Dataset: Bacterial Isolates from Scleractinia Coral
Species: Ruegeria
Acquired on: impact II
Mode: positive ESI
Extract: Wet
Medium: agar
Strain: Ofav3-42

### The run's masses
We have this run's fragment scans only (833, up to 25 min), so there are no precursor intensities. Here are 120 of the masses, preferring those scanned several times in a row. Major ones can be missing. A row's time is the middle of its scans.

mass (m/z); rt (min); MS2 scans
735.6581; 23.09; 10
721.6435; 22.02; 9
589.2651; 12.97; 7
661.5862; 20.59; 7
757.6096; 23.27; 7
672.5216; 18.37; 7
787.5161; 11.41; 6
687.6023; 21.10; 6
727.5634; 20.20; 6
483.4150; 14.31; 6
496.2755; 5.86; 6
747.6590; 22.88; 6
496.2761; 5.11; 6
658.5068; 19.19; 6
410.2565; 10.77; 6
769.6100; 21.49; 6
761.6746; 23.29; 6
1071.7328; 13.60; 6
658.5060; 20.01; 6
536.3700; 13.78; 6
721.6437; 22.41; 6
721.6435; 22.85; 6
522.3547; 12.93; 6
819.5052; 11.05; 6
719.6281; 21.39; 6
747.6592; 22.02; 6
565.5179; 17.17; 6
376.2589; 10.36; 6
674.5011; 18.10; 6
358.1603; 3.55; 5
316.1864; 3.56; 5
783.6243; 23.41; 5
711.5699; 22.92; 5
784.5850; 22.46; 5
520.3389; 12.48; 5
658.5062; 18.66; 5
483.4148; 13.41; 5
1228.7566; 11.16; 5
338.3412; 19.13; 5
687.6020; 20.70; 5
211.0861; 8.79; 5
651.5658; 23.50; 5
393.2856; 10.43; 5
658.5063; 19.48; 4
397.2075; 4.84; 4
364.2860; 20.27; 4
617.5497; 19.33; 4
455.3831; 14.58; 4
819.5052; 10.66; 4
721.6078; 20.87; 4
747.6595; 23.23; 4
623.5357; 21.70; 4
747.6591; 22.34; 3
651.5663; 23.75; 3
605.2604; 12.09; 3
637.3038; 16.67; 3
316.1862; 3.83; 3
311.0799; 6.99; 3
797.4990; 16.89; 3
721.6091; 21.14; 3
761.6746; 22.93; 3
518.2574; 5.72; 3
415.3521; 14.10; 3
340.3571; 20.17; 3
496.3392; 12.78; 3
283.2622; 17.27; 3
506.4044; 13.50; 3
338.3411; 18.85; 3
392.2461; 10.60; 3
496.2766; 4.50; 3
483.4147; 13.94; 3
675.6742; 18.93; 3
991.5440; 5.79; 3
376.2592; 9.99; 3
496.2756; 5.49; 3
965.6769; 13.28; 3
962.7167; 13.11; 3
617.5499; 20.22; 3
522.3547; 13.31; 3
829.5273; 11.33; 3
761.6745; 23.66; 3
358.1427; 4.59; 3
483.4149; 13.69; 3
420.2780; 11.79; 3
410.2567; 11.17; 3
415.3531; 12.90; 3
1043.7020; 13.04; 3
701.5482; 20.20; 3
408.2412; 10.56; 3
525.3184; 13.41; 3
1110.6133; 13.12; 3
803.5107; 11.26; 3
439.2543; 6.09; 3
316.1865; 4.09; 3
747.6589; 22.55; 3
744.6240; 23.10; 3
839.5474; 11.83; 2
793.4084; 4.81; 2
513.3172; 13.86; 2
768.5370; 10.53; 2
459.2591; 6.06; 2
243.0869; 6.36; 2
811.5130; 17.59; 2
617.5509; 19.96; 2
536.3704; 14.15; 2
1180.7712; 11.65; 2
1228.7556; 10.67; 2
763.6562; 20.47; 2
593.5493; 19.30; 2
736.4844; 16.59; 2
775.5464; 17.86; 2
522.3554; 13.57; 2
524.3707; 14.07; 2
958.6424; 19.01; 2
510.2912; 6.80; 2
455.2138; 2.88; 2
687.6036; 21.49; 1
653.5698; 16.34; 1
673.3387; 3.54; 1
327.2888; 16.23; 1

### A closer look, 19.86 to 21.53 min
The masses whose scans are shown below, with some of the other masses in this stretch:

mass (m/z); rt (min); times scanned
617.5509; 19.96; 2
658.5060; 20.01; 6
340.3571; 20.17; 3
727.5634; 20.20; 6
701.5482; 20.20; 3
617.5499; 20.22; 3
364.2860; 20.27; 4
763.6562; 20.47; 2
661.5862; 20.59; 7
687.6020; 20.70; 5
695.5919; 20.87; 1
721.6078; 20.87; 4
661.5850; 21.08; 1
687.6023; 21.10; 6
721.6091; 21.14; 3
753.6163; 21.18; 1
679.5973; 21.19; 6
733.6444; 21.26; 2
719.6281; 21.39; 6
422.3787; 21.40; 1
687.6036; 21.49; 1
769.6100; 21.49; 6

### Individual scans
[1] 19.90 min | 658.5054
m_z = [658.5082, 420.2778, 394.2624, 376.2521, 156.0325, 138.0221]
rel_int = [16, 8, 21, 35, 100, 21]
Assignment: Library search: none. Tentative formulas, best first: C37H72NO6S+, score 0.35.

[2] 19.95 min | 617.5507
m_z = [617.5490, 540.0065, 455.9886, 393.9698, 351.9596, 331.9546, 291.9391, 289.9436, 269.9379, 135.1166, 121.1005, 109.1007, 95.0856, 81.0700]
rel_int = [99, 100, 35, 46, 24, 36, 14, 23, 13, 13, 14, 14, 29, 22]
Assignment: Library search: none. No confident formula. By mass alone: 135.1166 C10H15+, 121.1005 C9H13+, 109.1007 C8H13+, 95.0856 C7H11+, 81.0700 C6H9+.

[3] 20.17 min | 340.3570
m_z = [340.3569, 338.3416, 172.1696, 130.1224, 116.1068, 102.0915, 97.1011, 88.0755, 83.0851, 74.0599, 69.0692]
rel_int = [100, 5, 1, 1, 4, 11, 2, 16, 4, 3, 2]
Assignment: [M+H]+ of C22H45NO; a weak lead is Docosanamide, CCCCCCCCCCCCCCCCCCCCCC(N)=O or something close to it. Likely class: Fatty Acyls.
Peak assignments: 340.3569 C22H46NO+ (precursor); 172.1696 C10H22NO+; 130.1224 C7H16NO+; 116.1068 C6H14NO+; 102.0915 C5H12NO+; 97.1011 C7H13+; 88.0755 C4H10NO+; 83.0851 C6H11+; 74.0599 C3H8NO+; 69.0692 C5H9+

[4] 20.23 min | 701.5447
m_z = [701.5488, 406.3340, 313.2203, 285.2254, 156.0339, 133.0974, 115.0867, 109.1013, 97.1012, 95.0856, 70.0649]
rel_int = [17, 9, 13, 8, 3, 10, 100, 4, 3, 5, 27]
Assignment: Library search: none. No confident formula. By mass alone: 115.0867 C5H11N2O+, 70.0649 C4H8N+.

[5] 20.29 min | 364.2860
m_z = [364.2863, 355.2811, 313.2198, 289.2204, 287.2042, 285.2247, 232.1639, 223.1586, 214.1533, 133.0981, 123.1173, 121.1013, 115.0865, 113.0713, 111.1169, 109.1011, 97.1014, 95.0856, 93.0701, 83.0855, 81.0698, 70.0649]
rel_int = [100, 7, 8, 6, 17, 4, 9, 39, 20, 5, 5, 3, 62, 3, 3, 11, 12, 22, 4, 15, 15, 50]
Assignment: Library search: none. No confident formula. By mass alone: 123.1173 C9H15+, 121.1013 C9H13+, 115.0865 C5H11N2O+, 113.0713 C5H9N2O+, 109.1011 C8H13+, 97.1014 C7H13+, 95.0856 C7H11+, 93.0701 C7H9+, 83.0855 C6H11+, 81.0698 C6H9+, 70.0649 C4H8N+.

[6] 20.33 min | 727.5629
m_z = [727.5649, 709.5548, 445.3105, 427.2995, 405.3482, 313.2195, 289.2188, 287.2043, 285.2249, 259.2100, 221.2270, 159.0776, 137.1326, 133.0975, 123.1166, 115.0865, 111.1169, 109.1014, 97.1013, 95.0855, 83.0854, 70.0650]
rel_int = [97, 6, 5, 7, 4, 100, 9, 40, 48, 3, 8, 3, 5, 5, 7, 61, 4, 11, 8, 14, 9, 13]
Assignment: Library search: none. No confident formula. By mass alone: 137.1326 C10H17+, 123.1166 C9H15+, 115.0865 C5H11N2O+, 109.1014 C8H13+, 97.1013 C7H13+, 95.0855 C7H11+, 83.0854 C6H11+, 70.0650 C4H8N+.

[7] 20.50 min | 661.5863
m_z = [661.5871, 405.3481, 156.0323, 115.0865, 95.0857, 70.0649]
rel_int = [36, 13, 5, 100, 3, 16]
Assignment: Ion formula C41H77N2O4+; adduct and structure open. This ion alone may not settle the call.
Peak assignments: 661.5871 C41H77N2O4+ (precursor); 405.3481 C25H45N2O2+; 115.0865 C5H11N2O+; 70.0649 C4H8N+

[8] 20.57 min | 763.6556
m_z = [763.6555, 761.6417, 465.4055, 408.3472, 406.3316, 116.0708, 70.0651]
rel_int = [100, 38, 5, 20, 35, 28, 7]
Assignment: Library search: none. No confident formula. By mass alone: 116.0708 C5H10NO2+, 70.0651 C4H8N+.

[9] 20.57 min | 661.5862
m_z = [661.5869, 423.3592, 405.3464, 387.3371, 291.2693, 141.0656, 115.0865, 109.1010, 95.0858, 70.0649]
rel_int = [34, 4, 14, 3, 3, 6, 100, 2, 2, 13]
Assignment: Ion formula C41H77N2O4+; adduct and structure open. This ion alone may not settle the call.
Peak assignments: 661.5869 C41H77N2O4+ (precursor); 423.3592 C25H47N2O3+; 405.3464 C25H45N2O2+; 141.0656 C6H9N2O2+; 115.0865 C5H11N2O+; 70.0649 C4H8N+

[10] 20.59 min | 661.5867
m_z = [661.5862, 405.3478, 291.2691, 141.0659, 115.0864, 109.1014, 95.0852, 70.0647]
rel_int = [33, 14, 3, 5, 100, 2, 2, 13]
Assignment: Ion formula C41H77N2O4+; adduct and structure open. This ion alone may not settle the call.
Peak assignments: 661.5862 C41H77N2O4+ (precursor); 405.3478 C25H45N2O2+; 141.0659 C6H9N2O2+; 115.0864 C5H11N2O+; 70.0647 C4H8N+

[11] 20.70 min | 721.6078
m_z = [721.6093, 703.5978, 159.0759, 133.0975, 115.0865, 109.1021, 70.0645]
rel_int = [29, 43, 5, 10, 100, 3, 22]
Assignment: C43H81N2O6+; most likely C43H80N2O6 as [M+H]+. No structure assigned.
Peak assignments: 721.6093 C43H81N2O6+ (precursor); 703.5978 C43H79N2O5+; 159.0759 C6H11N2O3+; 133.0975 C5H13N2O2+; 115.0865 C5H11N2O+; 70.0645 C4H8N+

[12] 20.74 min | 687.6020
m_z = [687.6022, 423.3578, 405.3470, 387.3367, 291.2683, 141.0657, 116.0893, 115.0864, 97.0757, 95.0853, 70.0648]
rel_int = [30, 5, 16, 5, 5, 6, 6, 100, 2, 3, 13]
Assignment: Tentative composition C43H79N2O4+.
Peak assignments: 687.6022 C43H79N2O4+ (precursor); 423.3578 C25H47N2O3+; 405.3470 C25H45N2O2+; 387.3367 C25H43N2O+; 291.2683 C20H35O+; 141.0657 C6H9N2O2+; 115.0864 C5H11N2O+; 70.0648 C4H8N+

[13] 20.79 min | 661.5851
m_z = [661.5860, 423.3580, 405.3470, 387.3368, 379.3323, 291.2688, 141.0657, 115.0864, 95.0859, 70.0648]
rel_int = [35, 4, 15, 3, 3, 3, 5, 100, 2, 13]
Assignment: Tentative composition C41H77N2O4+. This ion alone may not settle the call.
Peak assignments: 661.5860 C41H77N2O4+ (precursor); 423.3580 C25H47N2O3+; 405.3470 C25H45N2O2+; 141.0657 C6H9N2O2+; 115.0864 C5H11N2O+; 70.0648 C4H8N+

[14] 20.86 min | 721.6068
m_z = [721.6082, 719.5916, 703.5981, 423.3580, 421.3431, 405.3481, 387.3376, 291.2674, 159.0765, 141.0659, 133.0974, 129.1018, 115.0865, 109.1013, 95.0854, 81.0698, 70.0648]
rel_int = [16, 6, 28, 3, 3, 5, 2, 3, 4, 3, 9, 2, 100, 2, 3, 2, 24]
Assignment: C43H81N2O6+; most likely C43H80N2O6 as [M+H]+. No structure assigned.
Peak assignments: 721.6082 C43H81N2O6+ (precursor); 703.5981 C43H79N2O5+; 405.3481 C25H45N2O2+; 159.0765 C6H11N2O3+; 133.0974 C5H13N2O2+; 115.0865 C5H11N2O+; 70.0648 C4H8N+

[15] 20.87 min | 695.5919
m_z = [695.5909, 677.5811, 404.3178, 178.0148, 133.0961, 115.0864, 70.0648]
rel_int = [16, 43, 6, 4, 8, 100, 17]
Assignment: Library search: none. No confident formula. Neutral losses: H2O to 677.5811. By mass alone: 133.0961 C5H13N2O2+, 115.0864 C5H11N2O+, 70.0648 C4H8N+.

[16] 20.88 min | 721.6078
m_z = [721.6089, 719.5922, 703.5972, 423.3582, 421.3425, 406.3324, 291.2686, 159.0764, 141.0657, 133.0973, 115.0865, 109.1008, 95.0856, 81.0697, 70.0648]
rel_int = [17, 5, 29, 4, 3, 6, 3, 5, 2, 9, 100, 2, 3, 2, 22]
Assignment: C43H81N2O6+; most likely C43H80N2O6 as [M+H]+. No structure assigned.
Peak assignments: 721.6089 C43H81N2O6+ (precursor); 703.5972 C43H79N2O5+; 406.3324 C25H44NO3+; 159.0764 C6H11N2O3+; 133.0973 C5H13N2O2+; 115.0865 C5H11N2O+; 70.0648 C4H8N+

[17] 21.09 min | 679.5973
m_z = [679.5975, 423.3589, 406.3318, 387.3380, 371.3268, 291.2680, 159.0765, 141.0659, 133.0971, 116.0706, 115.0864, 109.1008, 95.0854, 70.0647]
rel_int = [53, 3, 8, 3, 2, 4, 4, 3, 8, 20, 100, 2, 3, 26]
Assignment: C41H79N2O5+; most likely C41H78N2O5 as [M+H]+. No structure assigned. Likely class: Carboxylic acids and derivatives.
Peak assignments: 679.5975 C41H79N2O5+ (precursor); 406.3318 C25H44NO3+; 159.0765 C6H11N2O3+; 133.0971 C5H13N2O2+; 116.0706 C5H10NO2+; 115.0864 C5H11N2O+; 70.0647 C4H8N+

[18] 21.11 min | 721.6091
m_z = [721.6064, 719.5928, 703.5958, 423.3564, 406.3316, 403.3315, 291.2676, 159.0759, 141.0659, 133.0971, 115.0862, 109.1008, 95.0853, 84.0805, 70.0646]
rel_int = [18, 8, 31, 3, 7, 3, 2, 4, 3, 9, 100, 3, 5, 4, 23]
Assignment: C43H81N2O6+; most likely C43H80N2O6 as [M+H]+. No structure assigned.
Peak assignments: 721.6064 C43H81N2O6+ (precursor); 703.5958 C43H79N2O5+; 406.3316 C25H44NO3+; 159.0759 C6H11N2O3+; 133.0971 C5H13N2O2+; 115.0862 C5H11N2O+; 95.0853 C7H11+; 70.0646 C4H8N+

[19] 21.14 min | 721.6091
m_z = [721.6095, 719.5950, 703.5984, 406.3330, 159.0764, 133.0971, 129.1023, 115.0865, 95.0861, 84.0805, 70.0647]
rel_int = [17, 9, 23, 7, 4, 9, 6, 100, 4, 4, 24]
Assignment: C43H81N2O6+; most likely C43H80N2O6 as [M+H]+. No structure assigned.
Peak assignments: 721.6095 C43H81N2O6+ (precursor); 703.5984 C43H79N2O5+; 406.3330 C25H44NO3+; 159.0764 C6H11N2O3+; 133.0971 C5H13N2O2+; 129.1023 C6H13N2O+; 115.0865 C5H11N2O+; 84.0805 C5H10N+; 70.0647 C4H8N+

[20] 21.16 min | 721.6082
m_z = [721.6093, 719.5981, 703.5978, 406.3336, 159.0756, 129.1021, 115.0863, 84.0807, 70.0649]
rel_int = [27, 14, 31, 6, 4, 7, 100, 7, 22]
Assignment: C43H81N2O6+; most likely C43H80N2O6 as [M+H]+. No structure assigned.
Peak assignments: 721.6093 C43H81N2O6+ (precursor); 703.5978 C43H79N2O5+; 406.3336 C25H44NO3+; 159.0756 C6H11N2O3+; 129.1021 C6H13N2O+; 115.0863 C5H11N2O+; 84.0807 C5H10N+; 70.0649 C4H8N+

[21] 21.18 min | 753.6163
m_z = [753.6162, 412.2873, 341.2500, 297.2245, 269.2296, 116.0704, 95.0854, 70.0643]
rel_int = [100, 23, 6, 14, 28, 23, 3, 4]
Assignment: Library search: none. Tentative formulas, best first: C44H85N2O5S+, score 0.09. By mass alone: 116.0704 C5H10NO2+, 95.0854 C7H11+, 70.0643 C4H8N+.

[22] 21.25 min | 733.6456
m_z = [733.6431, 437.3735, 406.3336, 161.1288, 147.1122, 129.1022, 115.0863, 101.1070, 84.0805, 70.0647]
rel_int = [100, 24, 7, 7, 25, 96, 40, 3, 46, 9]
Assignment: C45H85N2O5+; most likely C45H84N2O5 as [M+H]+. No structure assigned. Likely class: Carboxylic acids and derivatives.
Peak assignments: 733.6431 C45H85N2O5+ (precursor); 437.3735 C26H49N2O3+; 406.3336 C25H44NO3+; 161.1288 C7H17N2O2+; 147.1122 C6H15N2O2+; 129.1022 C6H13N2O+; 115.0863 C5H11N2O+; 84.0805 C5H10N+; 70.0647 C4H8N+

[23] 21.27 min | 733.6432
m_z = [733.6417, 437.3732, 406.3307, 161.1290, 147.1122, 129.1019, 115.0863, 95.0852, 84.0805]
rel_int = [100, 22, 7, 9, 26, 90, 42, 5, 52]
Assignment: C45H85N2O5+; most likely C45H84N2O5 as [M+H]+. No structure assigned. Likely class: Carboxylic acids and derivatives.
Peak assignments: 733.6417 C45H85N2O5+ (precursor); 437.3732 C26H49N2O3+; 406.3307 C25H44NO3+; 161.1290 C7H17N2O2+; 147.1122 C6H15N2O2+; 129.1019 C6H13N2O+; 115.0863 C5H11N2O+; 95.0852 C7H11+; 84.0805 C5H10N+

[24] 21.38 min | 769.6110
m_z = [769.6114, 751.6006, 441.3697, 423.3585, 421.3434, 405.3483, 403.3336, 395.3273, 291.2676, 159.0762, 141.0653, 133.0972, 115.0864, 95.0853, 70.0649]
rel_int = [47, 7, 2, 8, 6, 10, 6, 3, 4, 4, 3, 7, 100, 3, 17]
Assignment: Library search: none. No confident formula. By mass alone: 115.0864 C5H11N2O+, 70.0649 C4H8N+.

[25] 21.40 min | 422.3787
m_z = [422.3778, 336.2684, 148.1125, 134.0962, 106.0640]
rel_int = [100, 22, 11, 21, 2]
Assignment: C30H48N+; most likely C30H47N as [M+H]+. No structure assigned. Likely class: Benzene and substituted derivatives.
Peak assignments: 422.3778 C30H48N+ (precursor); 336.2684 C24H34N+; 148.1125 C10H14N+; 134.0962 C9H12N+

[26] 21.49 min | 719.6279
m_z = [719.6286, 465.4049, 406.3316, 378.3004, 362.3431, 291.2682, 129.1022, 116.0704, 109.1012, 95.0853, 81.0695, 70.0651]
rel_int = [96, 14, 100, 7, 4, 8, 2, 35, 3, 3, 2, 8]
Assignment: [M+H]+ of C44H82N2O5; a weak lead is CCCCCCCC=CCC=CCCCCCCCCCCCC(=O)OC(CCCCCCC)CCCCCCC(=O)NC(CCCN)C(=O)O or something close to it.
Peak assignments: 719.6286 C44H83N2O5+ (precursor); 465.4049 C28H53N2O3+; 406.3316 C25H44NO3+; 378.3004 C23H40NO3+; 291.2682 C20H35O+; 116.0704 C5H10NO2+; 70.0651 C4H8N+

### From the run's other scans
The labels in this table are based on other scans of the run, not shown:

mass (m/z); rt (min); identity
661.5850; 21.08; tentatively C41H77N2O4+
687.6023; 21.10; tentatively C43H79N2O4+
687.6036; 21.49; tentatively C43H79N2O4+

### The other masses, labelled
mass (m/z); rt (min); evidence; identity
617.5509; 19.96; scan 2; unassigned
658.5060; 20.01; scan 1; unassigned
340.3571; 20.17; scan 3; tentatively Docosanamide or an isomer, C22H45NO [M+H]+, usually a lab contaminant
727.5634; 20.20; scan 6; unassigned
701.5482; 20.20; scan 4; unassigned
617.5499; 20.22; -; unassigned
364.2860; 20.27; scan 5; unassigned
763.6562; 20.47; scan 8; unassigned
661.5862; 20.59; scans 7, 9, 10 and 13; probably C41H77N2O4+
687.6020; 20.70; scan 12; tentatively C43H79N2O4+
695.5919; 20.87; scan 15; unassigned
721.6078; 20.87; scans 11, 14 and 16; probably C43H80N2O6 [M+H]+
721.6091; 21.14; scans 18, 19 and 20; probably C43H80N2O6 [M+H]+
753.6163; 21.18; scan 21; unassigned
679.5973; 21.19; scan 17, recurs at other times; probably C41H78N2O5 [M+H]+ (perhaps background, or a peak's tail)
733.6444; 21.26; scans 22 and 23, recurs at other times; probably C45H84N2O5 [M+H]+ (perhaps background, or a peak's tail)
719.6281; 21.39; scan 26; tentatively CCCCCCCC=CCC=CCCCCCCCCCCCC(=O)OC(CCCCCCC)CCCCCCC(=O)NC(CCCN)C(=O)O or an isomer, C44H82N2O5 [M+H]+
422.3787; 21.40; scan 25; probably C30H47N [M+H]+
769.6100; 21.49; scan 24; unassigned